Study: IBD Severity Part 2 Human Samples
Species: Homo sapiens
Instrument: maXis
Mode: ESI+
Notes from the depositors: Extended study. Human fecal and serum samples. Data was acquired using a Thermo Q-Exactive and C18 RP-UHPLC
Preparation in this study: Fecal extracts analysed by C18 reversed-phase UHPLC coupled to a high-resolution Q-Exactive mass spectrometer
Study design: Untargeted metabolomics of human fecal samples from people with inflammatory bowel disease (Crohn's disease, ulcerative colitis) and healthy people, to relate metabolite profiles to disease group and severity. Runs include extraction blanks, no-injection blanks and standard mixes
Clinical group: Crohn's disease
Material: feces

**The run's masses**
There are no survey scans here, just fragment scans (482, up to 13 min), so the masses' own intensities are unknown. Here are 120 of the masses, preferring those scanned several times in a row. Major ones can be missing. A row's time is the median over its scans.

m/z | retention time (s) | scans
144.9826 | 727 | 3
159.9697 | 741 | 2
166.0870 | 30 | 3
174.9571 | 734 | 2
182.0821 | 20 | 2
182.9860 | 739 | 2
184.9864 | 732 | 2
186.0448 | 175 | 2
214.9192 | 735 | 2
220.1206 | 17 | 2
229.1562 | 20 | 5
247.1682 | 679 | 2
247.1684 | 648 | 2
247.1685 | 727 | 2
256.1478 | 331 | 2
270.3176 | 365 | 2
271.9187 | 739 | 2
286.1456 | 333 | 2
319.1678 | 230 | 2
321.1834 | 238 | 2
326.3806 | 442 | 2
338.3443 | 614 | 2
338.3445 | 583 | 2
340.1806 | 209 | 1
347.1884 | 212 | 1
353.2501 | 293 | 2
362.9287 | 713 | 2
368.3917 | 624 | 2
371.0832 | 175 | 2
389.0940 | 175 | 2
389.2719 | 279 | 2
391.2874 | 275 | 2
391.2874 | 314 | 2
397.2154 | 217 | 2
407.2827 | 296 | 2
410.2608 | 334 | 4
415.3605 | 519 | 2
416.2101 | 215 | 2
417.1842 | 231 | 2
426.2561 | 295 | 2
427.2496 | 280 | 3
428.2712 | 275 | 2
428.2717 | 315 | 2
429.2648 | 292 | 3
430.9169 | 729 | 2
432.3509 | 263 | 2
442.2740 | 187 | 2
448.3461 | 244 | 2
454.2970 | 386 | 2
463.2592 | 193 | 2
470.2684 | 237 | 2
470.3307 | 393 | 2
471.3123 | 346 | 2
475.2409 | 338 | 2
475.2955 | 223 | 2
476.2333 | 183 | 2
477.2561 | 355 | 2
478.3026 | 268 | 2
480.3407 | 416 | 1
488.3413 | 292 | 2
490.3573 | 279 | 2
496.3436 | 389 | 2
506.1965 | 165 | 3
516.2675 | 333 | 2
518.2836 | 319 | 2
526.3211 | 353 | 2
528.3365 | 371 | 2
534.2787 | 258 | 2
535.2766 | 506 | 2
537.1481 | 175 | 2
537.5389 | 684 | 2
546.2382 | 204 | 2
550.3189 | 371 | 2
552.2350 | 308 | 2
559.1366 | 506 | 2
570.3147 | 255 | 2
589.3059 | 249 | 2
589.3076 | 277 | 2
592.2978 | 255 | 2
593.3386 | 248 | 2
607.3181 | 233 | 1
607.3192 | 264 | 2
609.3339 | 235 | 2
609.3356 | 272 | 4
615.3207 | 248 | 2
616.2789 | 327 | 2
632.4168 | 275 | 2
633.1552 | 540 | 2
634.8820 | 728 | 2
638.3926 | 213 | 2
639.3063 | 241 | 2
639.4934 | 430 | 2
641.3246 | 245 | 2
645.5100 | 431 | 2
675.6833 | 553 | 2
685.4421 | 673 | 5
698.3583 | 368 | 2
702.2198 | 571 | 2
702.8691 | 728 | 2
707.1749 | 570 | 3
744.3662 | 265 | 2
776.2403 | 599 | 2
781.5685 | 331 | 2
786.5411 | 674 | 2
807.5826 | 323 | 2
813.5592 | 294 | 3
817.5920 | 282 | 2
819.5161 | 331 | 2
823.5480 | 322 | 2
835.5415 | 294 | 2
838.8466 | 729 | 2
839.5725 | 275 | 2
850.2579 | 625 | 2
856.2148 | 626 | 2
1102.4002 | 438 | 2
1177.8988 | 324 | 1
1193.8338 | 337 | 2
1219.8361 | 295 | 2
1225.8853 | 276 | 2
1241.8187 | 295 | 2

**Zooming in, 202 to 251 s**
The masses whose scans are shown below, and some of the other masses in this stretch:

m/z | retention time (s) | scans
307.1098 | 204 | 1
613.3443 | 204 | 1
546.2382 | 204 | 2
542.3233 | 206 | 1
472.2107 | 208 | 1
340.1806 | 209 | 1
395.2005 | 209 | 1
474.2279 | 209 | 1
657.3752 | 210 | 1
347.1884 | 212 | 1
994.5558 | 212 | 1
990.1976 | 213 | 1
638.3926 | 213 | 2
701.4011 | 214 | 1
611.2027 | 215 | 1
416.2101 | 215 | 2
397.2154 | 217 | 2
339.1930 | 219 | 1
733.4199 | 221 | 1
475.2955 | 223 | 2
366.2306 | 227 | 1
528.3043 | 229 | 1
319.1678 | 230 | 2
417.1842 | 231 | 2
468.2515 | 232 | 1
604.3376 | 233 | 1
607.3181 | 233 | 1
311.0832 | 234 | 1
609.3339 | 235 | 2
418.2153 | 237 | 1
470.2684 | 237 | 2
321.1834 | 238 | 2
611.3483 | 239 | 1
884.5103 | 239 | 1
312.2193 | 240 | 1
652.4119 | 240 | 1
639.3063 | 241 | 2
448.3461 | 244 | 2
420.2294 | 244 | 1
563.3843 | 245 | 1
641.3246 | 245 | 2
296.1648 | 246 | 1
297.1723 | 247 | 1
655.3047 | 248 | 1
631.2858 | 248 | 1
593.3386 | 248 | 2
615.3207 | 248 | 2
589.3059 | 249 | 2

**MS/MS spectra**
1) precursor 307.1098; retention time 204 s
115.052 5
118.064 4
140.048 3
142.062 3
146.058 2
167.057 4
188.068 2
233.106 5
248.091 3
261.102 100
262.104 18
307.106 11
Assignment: Ion C18H15N2O3+, likely [M+H]+ of C18H14N2O3; structure open. (p = 0.92).
Fragment ions:
- 307.106 = precursor
- 261.102 = C17H13N2O+ loss of CH2O2
- 233.106 = C16H13N2+ loss of C2H2O3
- 118.064 = C8H8N+

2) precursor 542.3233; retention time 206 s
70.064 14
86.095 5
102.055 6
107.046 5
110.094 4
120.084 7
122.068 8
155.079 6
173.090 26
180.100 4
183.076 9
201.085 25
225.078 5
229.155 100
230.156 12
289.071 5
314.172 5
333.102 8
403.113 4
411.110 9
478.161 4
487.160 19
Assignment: Ion C25H44N5O8+, likely [M+H]+ of C25H43N5O8; structure open. (p = 0.94).
Fragment ions:
- 333.102 = C11H17N4O8+
- 229.155 = C14H19N3+•
- 201.085 = C8H13N2O4+
- 180.100 = C10H14NO2+
- 102.055 = C4H8NO2+
- 70.064 = C4H8N+

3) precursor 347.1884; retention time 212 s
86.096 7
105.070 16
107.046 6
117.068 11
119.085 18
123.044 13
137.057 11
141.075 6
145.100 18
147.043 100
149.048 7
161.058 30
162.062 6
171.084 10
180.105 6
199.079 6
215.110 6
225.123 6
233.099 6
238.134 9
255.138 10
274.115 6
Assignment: Composition C20H27O5+; not identified further. (p = 0.98).
Fragment ions:
- 161.058 = C10H9O2+
- 147.043 = C9H7O2+
- 145.100 = C11H13+
- 123.044 = C7H7O2+
- 119.085 = C9H11+
- 105.070 = C8H9+

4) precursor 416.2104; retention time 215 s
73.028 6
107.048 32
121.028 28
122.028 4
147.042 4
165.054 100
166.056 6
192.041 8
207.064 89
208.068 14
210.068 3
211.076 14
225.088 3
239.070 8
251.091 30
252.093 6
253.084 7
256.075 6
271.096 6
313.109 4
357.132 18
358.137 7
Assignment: Tentative composition C23H30NO6+. (p = 0.55).
Fragment ions:
- 357.132 = C20H21O6+ loss of C3H9N
- 271.096 = C16H15O4+
- 253.084 = C16H13O3+
- 207.064 = C11H11O4+
- 165.054 = C9H9O3+
- 121.028 = C7H5O2+
- 107.048 = C7H7O+
- 73.028 = C3H5O2+

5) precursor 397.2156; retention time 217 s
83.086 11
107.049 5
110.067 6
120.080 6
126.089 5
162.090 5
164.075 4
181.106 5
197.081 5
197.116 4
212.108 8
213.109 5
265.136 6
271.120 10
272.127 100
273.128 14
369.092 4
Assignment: Tentative composition C23H29N2O4+. (p = 0.53).
Fragment ions:
- 272.127 = C16H18NO3+
- 271.120 = C16H17NO3+•
- 197.116 = C11H17O3+
- 162.090 = C10H12NO+
- 120.080 = C8H10N+
- 107.049 = C7H7O+
- 83.086 = C6H11+

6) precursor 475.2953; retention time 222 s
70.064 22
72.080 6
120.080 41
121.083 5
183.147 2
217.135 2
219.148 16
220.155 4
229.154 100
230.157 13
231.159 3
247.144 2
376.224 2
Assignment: Composition C25H39N4O5+; not identified further.

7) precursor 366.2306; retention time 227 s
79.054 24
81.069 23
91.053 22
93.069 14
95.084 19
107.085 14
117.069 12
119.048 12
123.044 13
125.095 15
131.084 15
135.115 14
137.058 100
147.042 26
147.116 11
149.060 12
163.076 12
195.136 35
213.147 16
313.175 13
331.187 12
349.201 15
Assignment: Ion C20H32NO5+, likely [M+NH4]+ of C20H28O5; structure open. (p = 0.77).
Fragment ions:
- 331.187 = C20H27O4+ loss of H2O + NH3
- 213.147 = C12H21O3+
- 195.136 = C12H19O2+
- 147.116 = C11H15+
- 137.058 = C8H9O2+
- 131.084 = C10H11+
- 125.095 = C8H13O+
- 119.048 = C8H7O+
- 117.069 = C9H9+
- 107.085 = C8H11+
- 93.069 = C7H9+
- 91.053 = C7H7+
- 81.069 = C6H9+
- 79.054 = C6H7+

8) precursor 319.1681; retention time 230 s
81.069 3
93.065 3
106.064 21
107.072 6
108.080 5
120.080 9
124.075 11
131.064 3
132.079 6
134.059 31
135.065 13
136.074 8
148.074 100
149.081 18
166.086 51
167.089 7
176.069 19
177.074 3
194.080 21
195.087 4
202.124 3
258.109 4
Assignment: Ion C17H23N2O4+, likely [M+H]+ of C17H22N2O4; structure open. (p = 0.86).
Fragment ions:
- 194.080 = C10H12NO3+
- 176.069 = C10H10NO2+
- 166.086 = C9H12NO2+
- 148.074 = C9H10NO+
- 134.059 = C8H8NO+
- 124.075 = C7H10NO+
- 120.080 = C8H10N+
- 108.080 = C7H10N+
- 106.064 = C7H8N+

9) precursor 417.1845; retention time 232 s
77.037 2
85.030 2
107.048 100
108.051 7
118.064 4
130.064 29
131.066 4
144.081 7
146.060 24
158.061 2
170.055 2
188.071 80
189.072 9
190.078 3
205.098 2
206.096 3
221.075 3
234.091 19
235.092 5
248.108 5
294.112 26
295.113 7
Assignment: Small ions: 130.064 C9H8N+, 107.048 C7H7O+. Possible markers: 130.064 (indole methylene).

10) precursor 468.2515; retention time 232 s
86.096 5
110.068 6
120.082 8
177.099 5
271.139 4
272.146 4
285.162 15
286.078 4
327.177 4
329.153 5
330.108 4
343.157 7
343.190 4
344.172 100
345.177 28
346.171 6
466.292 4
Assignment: Composition C26H34N3O5+; not identified further. May be an in-source fragment. (p = 0.97).
Fragment ions:
- 344.172 = C19H24N2O4+•
- 285.162 = C22H21+
- 86.096 = C5H12N+

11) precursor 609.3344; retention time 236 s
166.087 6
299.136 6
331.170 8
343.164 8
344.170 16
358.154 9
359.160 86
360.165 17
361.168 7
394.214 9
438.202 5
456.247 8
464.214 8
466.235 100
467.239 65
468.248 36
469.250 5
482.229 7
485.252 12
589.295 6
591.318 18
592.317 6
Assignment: Ion C33H45N4O7+, likely [M+H]+ of C33H44N4O7; structure open. (p = 0.98).
Fragment ions:
- 482.229 = C31H32NO4+
- 467.239 = C28H35O6+
- 466.235 = C31H32NO3+
- 464.214 = C26H30N3O5+
- 456.247 = C25H34N3O5+
- 358.154 = C22H20N3O2+
- 344.170 = C19H24N2O4+•
- 343.164 = C19H23N2O4+
- 299.136 = C17H19N2O3+

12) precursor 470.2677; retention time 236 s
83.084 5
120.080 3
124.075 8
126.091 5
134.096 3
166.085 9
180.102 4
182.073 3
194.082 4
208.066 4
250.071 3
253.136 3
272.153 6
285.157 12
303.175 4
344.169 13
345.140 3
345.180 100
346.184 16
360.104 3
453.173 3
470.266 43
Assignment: Small ions: 126.091 C7H12NO+, 124.075 C7H10NO+.

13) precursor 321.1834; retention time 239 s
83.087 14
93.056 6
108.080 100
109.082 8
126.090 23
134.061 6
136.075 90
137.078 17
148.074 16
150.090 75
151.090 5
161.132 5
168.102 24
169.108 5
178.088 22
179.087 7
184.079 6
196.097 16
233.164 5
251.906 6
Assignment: Ion C17H25N2O4+, likely [M+H]+ of C17H24N2O4; structure open. (p = 0.87).
Fragment ions:
- 233.164 = C14H21N2O+ loss of C3H4O3
- 168.102 = C9H14NO2+
- 161.132 = C12H17+
- 150.090 = C9H12NO+
- 148.074 = C9H10NO+
- 136.075 = C8H10NO+
- 126.090 = C7H12NO+
- 108.080 = C7H10N+

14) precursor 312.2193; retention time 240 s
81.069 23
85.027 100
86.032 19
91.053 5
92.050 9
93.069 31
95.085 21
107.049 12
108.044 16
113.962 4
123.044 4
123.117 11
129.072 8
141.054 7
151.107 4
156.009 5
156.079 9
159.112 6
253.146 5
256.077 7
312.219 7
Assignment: Composition C17H30NO4+; not identified further. (p = 1.00).
Fragment ions:
- 141.054 = C7H9O3+
- 123.117 = C9H15+
- 123.044 = C7H7O2+
- 108.044 = C6H6NO+
- 107.049 = C7H7O+
- 95.085 = C7H11+
- 93.069 = C7H9+
- 91.053 = C7H7+
- 85.027 = C4H5O2+
- 81.069 = C6H9+

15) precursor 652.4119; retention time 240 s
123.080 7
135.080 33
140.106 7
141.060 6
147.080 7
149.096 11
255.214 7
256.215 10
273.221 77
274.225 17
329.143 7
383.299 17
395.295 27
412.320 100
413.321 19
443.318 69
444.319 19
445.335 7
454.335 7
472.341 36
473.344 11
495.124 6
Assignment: Losses from the precursor: C6H12O6 to 472.341. Small ions: 140.106 C8H14NO+, 135.080 C9H11O+.

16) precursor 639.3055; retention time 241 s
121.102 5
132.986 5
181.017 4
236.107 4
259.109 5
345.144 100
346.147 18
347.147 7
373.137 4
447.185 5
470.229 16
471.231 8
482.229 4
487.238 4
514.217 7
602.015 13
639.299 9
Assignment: Ion C33H43N4O9+, likely [M+H]+ of C33H42N4O9; structure open. (p = 0.75). Class: Tetrapyrroles and derivatives.
Fragment ions:
- 639.299 = precursor
- 487.238 = C21H35N4O9+
- 482.229 = C31H32NO4+
- 470.229 = C30H32NO4+
- 447.185 = C21H27N4O7+
- 345.144 = C18H21N2O5+
- 132.986 = C2HN2O5+

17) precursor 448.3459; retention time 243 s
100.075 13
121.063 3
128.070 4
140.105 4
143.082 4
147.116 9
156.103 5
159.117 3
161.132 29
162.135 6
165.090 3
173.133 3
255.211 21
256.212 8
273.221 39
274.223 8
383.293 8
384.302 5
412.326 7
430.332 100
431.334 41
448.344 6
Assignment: Composition C27H46NO4+; not identified further. This scan alone may not settle the call.

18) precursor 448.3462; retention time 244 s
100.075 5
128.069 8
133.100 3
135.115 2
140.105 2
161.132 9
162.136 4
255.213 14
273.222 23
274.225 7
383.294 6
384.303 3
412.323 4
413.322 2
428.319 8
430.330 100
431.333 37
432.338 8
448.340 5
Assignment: Composition C27H46NO4+; not identified further. This scan alone may not settle the call. (p = 0.98).
Fragment ions:
- 448.340 = precursor
- 430.330 = C27H44NO3+ loss of H2O
- 161.132 = C12H17+
- 128.069 = C6H10NO2+
- 100.075 = C5H10NO+

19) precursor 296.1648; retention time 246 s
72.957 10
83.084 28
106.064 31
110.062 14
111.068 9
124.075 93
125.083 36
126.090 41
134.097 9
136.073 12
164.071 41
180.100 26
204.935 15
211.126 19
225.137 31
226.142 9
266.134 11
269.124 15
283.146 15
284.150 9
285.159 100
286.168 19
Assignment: Small ions: 126.090 C7H12NO+, 124.075 C7H10NO+, 106.064 C7H8N+, 83.084 C6H11+.

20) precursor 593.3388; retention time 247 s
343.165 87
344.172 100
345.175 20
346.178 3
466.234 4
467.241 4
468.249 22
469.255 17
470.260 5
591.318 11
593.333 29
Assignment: Ion C33H45N4O6+, likely [M+H]+ of C33H44N4O6; structure open. (p = 0.88).
Ranked candidates for C33H44N4O6 [M+H]+:
- CCC1=C(C)C(=O)NC1CC1=NC(=Cc2[nH]c(CC3NC(=O)C(CC)C3C)c(C)c2CCC(=O)O)C(CCC(=O)O)=C1C (in silico): 0.12
- CCC=C(C)C(Cc1[nH]c(C=C2N=C(CC3NC(=O)C(C)=C3CC)C(C)=C2CCC(=O)O)c(CCC(=O)O)c1C)NC=O: 0.04
- none of these: 0.84
Fragment ions:
- 593.333 = precursor
- 469.255 = C28H37O6+
- 468.249 = C31H34NO3+
- 466.234 = C31H32NO3+
- 344.172 = C22H22N3O+
- 343.165 = C22H21N3O+•

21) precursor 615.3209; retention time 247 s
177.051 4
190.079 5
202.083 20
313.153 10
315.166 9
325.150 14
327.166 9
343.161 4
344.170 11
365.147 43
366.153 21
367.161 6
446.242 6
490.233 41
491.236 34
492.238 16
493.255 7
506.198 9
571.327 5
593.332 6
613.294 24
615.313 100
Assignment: Appears at about the same time as scan 20, and the two masses fit one molecule, C33H44N4O6, as [M+H]+ there and [M+Na]+ here. Tentatively Urobilinogen, CCC1=C(C)C(Cc2[nH]c(Cc3[nH]c(CC4NC(=O)C(C)=C4CC)c(C)c3CCC(=O)O)c(CCC(=O)O)c2C)NC1=O (C33H44N4O6, [M+Na]+). (p = 0.60).
Ranked candidates for C33H44N4O6 [M+Na]+:
- Urobilinogen, CCC1=C(C)C(Cc2[nH]c(Cc3[nH]c(CC4NC(=O)C(C)=C4CC)c(C)c3CCC(=O)O)c(CCC(=O)O)c2C)NC1=O: 0.60
- CCC1=C(C)C(Cc2[nH]c(Cc3[nH]c(CC4NC(=O)C(CC)=C4C)c(C)c3CCC(=O)O)c(CCC(=O)O)c2C)NC1=O: 0.05
- none of these: 0.35
Fragment ions:
- 615.313 = precursor
- 491.236 = C28H36NaO6+
- 367.161 = C19H24N2NaO4+
- 365.147 = C21H21N2O4+
- 344.170 = C20H23N3NaO+
- 343.161 = C17H24N2NaO4+
- 327.166 = C17H24N2NaO3+
- 325.150 = C17H22N2NaO3+
- 315.166 = C16H24N2NaO3+
- 313.153 = C18H21N2O3+
- 202.083 = C10H13NNaO2+
- 190.079 = C4H13N3NaO4+
- 177.051 = C8H10NaO3+

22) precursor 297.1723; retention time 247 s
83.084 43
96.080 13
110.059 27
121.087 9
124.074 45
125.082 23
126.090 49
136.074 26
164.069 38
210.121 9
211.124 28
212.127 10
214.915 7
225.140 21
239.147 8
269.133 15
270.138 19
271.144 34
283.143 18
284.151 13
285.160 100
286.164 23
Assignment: Small ions: 110.059 C6H8NO+, 96.080 C6H10N+, 83.084 C6H11+.

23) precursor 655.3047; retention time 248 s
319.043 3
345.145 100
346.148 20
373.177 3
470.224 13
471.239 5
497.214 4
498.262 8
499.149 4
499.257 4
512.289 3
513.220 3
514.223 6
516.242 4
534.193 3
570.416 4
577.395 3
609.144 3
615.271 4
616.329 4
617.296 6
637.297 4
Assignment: Tentative formulas, best first: C36H44N2NaO8+ 0.26.

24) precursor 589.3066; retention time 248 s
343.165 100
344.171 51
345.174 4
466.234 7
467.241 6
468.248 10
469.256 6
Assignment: Tentatively C=CC1=C(C)C(CC2=NC(=Cc3[nH]c(CC4NC(=O)C(C)=C4CC)c(C)c3CCC(=O)O)C(CCC(=O)O)=C2C)NC1=O (C33H40N4O6, [M+H]+). (p = 0.55). Class: Tetrapyrroles and derivatives.
Ranked candidates for C33H40N4O6 [M+H]+:
- C=CC1=C(C)C(CC2=NC(=Cc3[nH]c(CC4NC(=O)C(C)=C4CC)c(C)c3CCC(=O)O)C(CCC(=O)O)=C2C)NC1=O: 0.55
- none of these: 0.45
Fragment ions:
- 466.234 = C31H32NO3+
- 344.171 = C19H24N2O4+•
- 343.165 = C22H21N3O+•

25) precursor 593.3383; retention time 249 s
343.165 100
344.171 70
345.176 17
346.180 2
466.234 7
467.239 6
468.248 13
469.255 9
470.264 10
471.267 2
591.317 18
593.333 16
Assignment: Elutes with scan 21, and together they fit one molecule, C33H44N4O6, as [M+Na]+ there and [M+H]+ here. That would make the ion C33H45N4O6+.
Ranked candidates for C33H44N4O6 [M+H]+:
- CCC1=C(C)C(=O)NC1CC1=NC(=Cc2[nH]c(CC3NC(=O)C(CC)C3C)c(C)c2CCC(=O)O)C(CCC(=O)O)=C1C (in silico): 0.12
- CCC=C(C)C(Cc1[nH]c(C=C2N=C(CC3NC(=O)C(C)=C3CC)C(C)=C2CCC(=O)O)c(CCC(=O)O)c1C)NC=O: 0.04
- none of these: 0.84
Fragment ions:
- 593.333 = precursor
- 469.255 = C28H37O6+
- 467.239 = C28H35O6+
- 466.234 = C31H32NO3+
- 344.171 = C19H24N2O4+•
- 343.165 = C22H21N3O+•

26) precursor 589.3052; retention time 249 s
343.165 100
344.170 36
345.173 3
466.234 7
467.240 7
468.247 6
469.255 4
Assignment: Tentatively C=CC1=C(C)C(CC2=NC(=Cc3[nH]c(CC4NC(=O)C(C)=C4CC)c(C)c3CCC(=O)O)C(CCC(=O)O)=C2C)NC1=O (C33H40N4O6, [M+H]+). (p = 0.55).
Ranked candidates for C33H40N4O6 [M+H]+:
- C=CC1=C(C)C(CC2=NC(=Cc3[nH]c(CC4NC(=O)C(C)=C4CC)c(C)c3CCC(=O)O)C(CCC(=O)O)=C2C)NC1=O: 0.55
- none of these: 0.45
Fragment ions:
- 468.247 = C26H34N3O5+
- 466.234 = C31H32NO3+
- 343.165 = C22H21N3O+•

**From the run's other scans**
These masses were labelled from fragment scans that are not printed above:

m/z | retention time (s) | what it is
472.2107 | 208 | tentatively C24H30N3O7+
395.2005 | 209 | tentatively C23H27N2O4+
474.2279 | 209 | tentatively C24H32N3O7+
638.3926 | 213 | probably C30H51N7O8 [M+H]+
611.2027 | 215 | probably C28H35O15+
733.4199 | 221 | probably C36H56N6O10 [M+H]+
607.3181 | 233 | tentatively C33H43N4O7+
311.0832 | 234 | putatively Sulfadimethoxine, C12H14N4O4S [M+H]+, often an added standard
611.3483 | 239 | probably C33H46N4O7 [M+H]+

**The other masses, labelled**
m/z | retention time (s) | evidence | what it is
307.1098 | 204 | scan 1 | probably C18H14N2O3 [M+H]+
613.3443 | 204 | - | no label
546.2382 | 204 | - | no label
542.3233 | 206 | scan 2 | probably C25H43N5O8 [M+H]+
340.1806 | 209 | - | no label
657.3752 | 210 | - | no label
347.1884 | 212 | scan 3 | C20H27O5+
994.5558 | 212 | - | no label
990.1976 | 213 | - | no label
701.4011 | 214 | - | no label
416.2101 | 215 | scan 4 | tentatively C23H30NO6+
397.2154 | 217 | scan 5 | tentatively C23H29N2O4+
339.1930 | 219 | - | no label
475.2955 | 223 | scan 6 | probably C25H39N4O5+
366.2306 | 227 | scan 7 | probably C20H28O5 [M+NH4]+
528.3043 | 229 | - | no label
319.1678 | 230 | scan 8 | probably C17H22N2O4 [M+H]+
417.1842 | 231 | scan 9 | no label
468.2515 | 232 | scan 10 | probably C26H34N3O5+
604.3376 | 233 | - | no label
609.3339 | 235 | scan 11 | probably C33H44N4O7 [M+H]+
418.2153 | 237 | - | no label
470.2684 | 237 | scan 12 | no label
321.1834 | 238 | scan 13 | probably C17H24N2O4 [M+H]+
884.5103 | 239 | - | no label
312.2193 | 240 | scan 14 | C17H30NO4+
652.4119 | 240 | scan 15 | no label
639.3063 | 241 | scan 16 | probably C33H42N4O9 [M+H]+
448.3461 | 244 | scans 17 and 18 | probably C27H46NO4+
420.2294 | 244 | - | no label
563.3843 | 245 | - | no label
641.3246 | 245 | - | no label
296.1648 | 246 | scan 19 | no label
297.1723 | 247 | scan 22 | no label
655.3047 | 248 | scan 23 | no label
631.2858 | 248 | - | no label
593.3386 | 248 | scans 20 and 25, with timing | probably [M+H]+ of the molecule that gives 615.3207 (tentatively Urobilinogen)
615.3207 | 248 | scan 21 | tentatively Urobilinogen, C33H44N4O6 [M+Na]+
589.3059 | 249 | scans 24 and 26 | tentatively C=CC1=C(C)C(CC2=NC(=Cc3[nH]c(CC4NC(=O)C(C)=C4CC)c(C)c3CCC(=O)O)C(CCC(=O)O)=C2C)NC1=O, C33H40N4O6 [M+H]+

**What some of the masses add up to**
- At 248 s, 2 masses probably come from one molecule, tentatively Urobilinogen (C33H44N4O6): 615.3207 [M+Na]+ and 593.3386 [M+H]+.